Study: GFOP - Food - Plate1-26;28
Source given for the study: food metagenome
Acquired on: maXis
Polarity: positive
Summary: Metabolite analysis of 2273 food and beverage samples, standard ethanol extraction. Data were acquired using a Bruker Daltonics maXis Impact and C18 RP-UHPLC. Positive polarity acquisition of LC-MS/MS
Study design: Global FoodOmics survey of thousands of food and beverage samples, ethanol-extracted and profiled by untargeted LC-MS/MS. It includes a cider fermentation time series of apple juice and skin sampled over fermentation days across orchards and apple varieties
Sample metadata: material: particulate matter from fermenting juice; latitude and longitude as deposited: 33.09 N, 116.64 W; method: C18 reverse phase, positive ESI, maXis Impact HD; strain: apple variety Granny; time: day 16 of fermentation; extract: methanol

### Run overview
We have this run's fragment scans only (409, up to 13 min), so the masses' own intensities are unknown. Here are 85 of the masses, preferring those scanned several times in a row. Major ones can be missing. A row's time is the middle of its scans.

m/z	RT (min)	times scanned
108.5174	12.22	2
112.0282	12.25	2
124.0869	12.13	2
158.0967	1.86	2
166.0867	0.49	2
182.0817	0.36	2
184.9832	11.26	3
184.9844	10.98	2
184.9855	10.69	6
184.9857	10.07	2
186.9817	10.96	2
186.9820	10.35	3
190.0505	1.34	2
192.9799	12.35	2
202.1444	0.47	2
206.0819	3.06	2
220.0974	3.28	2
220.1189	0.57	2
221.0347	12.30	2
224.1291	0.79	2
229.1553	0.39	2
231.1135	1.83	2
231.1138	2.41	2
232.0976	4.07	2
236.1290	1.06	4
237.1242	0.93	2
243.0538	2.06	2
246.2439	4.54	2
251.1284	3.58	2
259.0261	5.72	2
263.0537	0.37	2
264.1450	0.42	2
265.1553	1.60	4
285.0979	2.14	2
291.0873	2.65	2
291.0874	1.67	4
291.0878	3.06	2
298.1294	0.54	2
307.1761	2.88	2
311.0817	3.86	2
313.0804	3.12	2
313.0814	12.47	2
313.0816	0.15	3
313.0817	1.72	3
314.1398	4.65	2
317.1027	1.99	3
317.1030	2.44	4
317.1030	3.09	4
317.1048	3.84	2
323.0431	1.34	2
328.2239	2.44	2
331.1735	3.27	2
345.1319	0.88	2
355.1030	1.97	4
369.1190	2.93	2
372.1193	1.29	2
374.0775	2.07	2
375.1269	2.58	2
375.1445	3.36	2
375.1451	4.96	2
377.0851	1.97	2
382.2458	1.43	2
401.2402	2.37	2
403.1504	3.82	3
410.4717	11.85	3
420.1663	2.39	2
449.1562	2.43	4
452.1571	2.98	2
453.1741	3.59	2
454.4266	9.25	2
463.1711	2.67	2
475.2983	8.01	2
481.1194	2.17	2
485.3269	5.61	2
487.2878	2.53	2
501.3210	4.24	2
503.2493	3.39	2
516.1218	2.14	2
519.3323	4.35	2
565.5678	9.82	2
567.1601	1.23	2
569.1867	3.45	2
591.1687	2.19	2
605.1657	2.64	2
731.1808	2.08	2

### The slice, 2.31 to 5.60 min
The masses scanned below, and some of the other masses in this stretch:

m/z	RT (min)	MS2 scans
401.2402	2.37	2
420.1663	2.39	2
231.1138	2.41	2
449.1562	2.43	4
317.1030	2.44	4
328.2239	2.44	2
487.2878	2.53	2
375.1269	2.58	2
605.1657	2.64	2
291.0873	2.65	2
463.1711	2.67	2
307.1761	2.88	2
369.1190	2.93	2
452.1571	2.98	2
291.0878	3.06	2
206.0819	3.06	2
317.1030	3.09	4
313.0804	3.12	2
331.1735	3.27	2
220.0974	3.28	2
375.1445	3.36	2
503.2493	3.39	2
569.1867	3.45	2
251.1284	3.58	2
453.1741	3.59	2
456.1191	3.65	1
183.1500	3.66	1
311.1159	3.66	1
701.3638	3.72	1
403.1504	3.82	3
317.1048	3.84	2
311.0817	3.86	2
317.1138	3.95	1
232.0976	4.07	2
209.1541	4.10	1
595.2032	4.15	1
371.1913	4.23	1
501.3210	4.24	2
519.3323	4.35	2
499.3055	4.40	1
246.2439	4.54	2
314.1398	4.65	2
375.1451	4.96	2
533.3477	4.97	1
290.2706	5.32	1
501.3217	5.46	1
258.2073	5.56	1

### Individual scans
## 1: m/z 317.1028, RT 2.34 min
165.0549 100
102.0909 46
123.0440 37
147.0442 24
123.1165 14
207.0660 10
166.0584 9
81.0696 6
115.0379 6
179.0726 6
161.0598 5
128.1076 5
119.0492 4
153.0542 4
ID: Ion formula C17H17O6+; adduct and structure open. Confidence 0.99.
Peak formulas, by exact mass: m/z 207.0660 C11H11O4+ | m/z 165.0549 C9H9O3+ | m/z 161.0598 C10H9O2+ | m/z 153.0542 C8H9O3+ | m/z 147.0442 C9H7O2+ | m/z 123.0440 C7H7O2+ | m/z 119.0492 C8H7O+ | m/z 81.0696 C6H9+

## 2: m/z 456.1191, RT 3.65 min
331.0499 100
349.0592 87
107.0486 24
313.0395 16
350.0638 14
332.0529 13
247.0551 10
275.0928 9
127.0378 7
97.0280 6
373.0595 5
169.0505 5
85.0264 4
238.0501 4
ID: Unassigned.

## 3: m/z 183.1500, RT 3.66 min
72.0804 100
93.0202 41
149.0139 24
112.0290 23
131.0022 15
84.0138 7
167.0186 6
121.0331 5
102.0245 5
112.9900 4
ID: Best ion formula, uncertain: C10H19N2O+.

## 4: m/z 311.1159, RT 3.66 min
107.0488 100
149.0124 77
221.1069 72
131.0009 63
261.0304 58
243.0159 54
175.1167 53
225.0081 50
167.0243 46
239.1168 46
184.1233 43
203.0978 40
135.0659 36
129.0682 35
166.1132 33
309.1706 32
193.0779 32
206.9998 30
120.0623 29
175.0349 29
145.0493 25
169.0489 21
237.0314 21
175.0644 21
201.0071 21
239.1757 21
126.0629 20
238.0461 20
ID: Unassigned.

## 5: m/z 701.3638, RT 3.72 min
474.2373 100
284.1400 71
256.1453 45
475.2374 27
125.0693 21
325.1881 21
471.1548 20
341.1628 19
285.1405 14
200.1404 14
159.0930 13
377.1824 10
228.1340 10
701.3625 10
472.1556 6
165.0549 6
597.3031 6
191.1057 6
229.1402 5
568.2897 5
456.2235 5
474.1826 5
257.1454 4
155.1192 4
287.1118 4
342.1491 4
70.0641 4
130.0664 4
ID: No confident match or formula.

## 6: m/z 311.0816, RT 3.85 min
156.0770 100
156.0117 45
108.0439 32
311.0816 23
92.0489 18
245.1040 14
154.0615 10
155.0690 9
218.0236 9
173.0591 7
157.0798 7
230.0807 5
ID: [M+H]+ of C12H14N4O4S, probably Sulfadimethoxine, COc1cc(NS(=O)(=O)c2ccc(N)cc2)nc(OC)n1. Confidence 0.79. Likely class: Benzene and substituted derivatives.
Structure candidates for C12H14N4O4S [M+H]+, most likely first: Sulfadimethoxine, COc1cc(NS(=O)(=O)c2ccc(N)cc2)nc(OC)n1 0.79 | sulphamoprine, COc1cc(OC)nc(NS(=O)(=O)c2ccc(N)cc2)n1 0.09 | Sulfadoxine, COc1ncnc(NS(=O)(=O)c2ccc(N)cc2)c1OC 0.05 | not listed 0.07
Peak formulas, by exact mass: m/z 311.0816 C12H15N4O4S+ precursor | m/z 245.1040 C12H13N4O2+ loss of H2O2S | m/z 218.0236 C6H8N3O4S+ loss of C6H7N | m/z 156.0770 C6H10N3O2+ | m/z 156.0117 C6H6NO2S+ | m/z 154.0615 C6H8N3O2+ | m/z 108.0439 C6H6NO+ | m/z 92.0489 C6H6N+

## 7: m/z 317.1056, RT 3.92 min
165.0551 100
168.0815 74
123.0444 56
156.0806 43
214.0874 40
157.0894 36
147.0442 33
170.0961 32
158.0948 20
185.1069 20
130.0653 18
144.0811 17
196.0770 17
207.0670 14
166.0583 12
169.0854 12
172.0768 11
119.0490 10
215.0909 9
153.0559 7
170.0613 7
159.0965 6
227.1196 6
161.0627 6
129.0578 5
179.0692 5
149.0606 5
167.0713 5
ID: Reads as calcium adduct ion (CaC14H19N3O3+). Confidence 0.57.

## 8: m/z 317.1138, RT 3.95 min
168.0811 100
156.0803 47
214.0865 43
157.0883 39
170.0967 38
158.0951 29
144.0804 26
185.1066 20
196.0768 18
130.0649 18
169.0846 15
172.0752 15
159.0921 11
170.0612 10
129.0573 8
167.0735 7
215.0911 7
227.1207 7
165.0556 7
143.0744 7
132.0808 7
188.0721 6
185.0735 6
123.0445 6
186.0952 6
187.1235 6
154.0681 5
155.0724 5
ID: Reads as calcium adduct ion (CaC10H21N4O5+). Confidence 0.52.

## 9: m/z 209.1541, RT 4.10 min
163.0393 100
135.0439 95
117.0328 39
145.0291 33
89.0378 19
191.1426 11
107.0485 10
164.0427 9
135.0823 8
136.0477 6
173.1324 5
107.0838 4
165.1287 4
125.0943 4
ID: Ion formula C13H21O2+; adduct and structure open. This scan alone may not settle the call. Much of the strong signal is not assigned to this ion.

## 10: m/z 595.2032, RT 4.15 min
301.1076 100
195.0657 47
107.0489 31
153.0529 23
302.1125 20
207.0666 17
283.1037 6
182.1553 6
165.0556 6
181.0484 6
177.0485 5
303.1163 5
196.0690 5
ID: Best ion formula, uncertain: C28H35O14+. Confidence 0.84.
Peak formulas, by exact mass: m/z 301.1076 C17H17O5+ | m/z 283.1037 C10H19O9+ | m/z 195.0657 C10H11O4+ | m/z 107.0489 C7H7O+

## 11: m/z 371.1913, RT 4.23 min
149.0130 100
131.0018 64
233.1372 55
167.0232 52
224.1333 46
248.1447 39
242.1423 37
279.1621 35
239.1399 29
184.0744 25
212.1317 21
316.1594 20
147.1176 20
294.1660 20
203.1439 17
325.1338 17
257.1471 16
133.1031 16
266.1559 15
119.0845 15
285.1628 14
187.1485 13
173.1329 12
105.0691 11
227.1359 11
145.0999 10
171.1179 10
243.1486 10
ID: By mass alone: 147.1176 C11H15+, 105.0691 C8H9+.

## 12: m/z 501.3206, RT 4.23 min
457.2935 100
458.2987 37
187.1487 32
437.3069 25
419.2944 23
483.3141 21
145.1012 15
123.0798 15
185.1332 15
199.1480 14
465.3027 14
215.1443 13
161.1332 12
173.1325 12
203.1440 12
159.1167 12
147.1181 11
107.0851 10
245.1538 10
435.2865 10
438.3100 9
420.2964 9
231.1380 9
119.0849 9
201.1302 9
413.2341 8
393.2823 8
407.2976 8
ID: Ion C30H45O6+, likely [M+H]+ of C30H44O6; structure open. Confidence 0.77.
Peak formulas, by exact mass: m/z 457.2935 C28H41O5+ loss of C2H4O | m/z 437.3069 C29H41O3+ loss of CH2O2 + H2O | m/z 419.2944 C29H39O2+ | m/z 413.2341 C25H33O5+ loss of C5H12O | m/z 245.1538 C16H21O2+ | m/z 231.1380 C15H19O2+ | m/z 203.1440 C14H19O+ | m/z 199.1480 C15H19+ | m/z 187.1487 C14H19+ | m/z 185.1332 C14H17+ | m/z 173.1325 C13H17+ | m/z 161.1332 C12H17+ | m/z 159.1167 C12H15+ | m/z 145.1012 C11H13+ | m/z 123.0798 C8H11O+ | m/z 119.0849 C9H11+ | m/z 107.0851 C8H11+

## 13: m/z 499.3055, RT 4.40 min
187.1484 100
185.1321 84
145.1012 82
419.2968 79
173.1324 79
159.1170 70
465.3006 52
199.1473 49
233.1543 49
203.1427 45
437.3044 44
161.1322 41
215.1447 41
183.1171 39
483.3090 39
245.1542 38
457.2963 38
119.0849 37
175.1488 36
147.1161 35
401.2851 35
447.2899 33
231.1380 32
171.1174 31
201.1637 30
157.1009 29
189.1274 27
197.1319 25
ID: Formula candidates: C30H43O6+ 0.26. By mass alone: 173.1324 C13H17+, 171.1174 C13H15+, 161.1322 C12H17+, 159.1170 C12H15+, 157.1009 C12H13+, 147.1161 C11H15+, 145.1012 C11H13+, 119.0849 C9H11+.

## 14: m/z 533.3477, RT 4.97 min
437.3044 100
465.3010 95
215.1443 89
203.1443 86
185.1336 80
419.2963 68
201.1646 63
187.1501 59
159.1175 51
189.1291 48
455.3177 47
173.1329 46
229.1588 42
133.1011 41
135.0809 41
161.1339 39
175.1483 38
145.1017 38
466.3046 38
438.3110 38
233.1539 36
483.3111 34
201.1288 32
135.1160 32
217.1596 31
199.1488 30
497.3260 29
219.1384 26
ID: Ion C31H49O7+, likely [M+H]+ of C31H48O7; structure open. Confidence 0.90.
Peak formulas, by exact mass: m/z 497.3260 C31H45O5+ loss of 2 H2O | m/z 483.3111 C30H43O5+ | m/z 465.3010 C30H41O4+ | m/z 455.3177 C29H43O4+ loss of C2H6O3 | m/z 438.3110 C29H42O3+• | m/z 437.3044 C29H41O3+ | m/z 419.2963 C29H39O2+ | m/z 233.1539 C15H21O2+ | m/z 229.1588 C16H21O+ | m/z 219.1384 C14H19O2+ | m/z 217.1596 C15H21O+ | m/z 201.1646 C15H21+ | m/z 199.1488 C15H19+ | m/z 175.1483 C13H19+ | m/z 173.1329 C13H17+ | m/z 159.1175 C12H15+ | m/z 145.1017 C11H13+ | m/z 135.1160 C10H15+ | m/z 135.0809 C9H11O+ | m/z 133.1011 C10H13+

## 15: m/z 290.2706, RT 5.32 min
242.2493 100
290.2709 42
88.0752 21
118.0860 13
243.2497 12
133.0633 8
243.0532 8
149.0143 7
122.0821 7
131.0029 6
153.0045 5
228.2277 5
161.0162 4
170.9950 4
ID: Best ion formula, uncertain: C16H36NO3+. This scan alone may not settle the call.

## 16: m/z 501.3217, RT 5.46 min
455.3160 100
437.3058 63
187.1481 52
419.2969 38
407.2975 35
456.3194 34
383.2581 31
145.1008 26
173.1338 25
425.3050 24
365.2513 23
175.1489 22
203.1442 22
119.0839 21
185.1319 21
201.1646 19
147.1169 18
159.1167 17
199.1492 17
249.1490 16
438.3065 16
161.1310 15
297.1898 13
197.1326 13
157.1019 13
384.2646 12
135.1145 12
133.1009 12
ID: Neutral losses: CH2O2 to 455.3160, CH2O2 + H2O to 437.3058. By mass alone: 159.1167 C12H15+, 157.1019 C12H13+, 147.1169 C11H15+, 145.1008 C11H13+, 133.1009 C10H13+.

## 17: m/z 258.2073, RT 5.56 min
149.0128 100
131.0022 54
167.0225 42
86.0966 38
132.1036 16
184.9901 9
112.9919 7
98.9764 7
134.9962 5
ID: Best ion formula, uncertain: C14H28NO3+. Much of the strong signal is not assigned to this ion.

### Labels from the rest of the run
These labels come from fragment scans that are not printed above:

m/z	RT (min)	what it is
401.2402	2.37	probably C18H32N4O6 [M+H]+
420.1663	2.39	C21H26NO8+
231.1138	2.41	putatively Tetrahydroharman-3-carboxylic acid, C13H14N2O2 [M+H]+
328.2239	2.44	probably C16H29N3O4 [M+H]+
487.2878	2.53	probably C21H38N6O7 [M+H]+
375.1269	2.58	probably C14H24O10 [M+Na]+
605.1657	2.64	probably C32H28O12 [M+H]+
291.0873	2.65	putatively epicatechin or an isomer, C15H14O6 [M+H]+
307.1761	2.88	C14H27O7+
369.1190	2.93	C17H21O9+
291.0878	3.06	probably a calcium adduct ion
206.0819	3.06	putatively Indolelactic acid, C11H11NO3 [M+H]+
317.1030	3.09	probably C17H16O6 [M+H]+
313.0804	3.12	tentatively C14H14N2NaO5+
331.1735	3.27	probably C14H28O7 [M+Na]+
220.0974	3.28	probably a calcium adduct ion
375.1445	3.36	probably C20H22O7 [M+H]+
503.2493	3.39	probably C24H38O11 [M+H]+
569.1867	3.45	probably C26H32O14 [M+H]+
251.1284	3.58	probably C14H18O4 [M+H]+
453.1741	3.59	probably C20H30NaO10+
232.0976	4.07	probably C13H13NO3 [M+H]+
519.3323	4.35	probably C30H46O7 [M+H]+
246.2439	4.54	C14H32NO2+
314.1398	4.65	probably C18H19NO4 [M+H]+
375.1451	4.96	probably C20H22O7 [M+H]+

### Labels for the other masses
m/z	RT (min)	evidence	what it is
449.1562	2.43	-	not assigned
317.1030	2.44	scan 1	C17H17O6+
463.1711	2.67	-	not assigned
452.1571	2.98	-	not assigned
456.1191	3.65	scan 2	not assigned
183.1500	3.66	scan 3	tentatively C10H19N2O+
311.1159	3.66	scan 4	not assigned
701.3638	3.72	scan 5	not assigned
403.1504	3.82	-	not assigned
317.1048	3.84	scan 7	probably a calcium adduct ion
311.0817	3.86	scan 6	likely Sulfadimethoxine, C12H14N4O4S [M+H]+, often an added standard
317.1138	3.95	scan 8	probably a calcium adduct ion
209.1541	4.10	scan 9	probably C13H21O2+ (the spectrum may be mixed)
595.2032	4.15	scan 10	tentatively C28H35O14+
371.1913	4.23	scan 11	not assigned
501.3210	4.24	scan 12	probably C30H44O6 [M+H]+
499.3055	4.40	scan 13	not assigned
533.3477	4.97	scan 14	probably C31H48O7 [M+H]+
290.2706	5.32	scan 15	tentatively C16H36NO3+
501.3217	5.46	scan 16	not assigned
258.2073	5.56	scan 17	tentatively C14H28NO3+ (the spectrum may be mixed)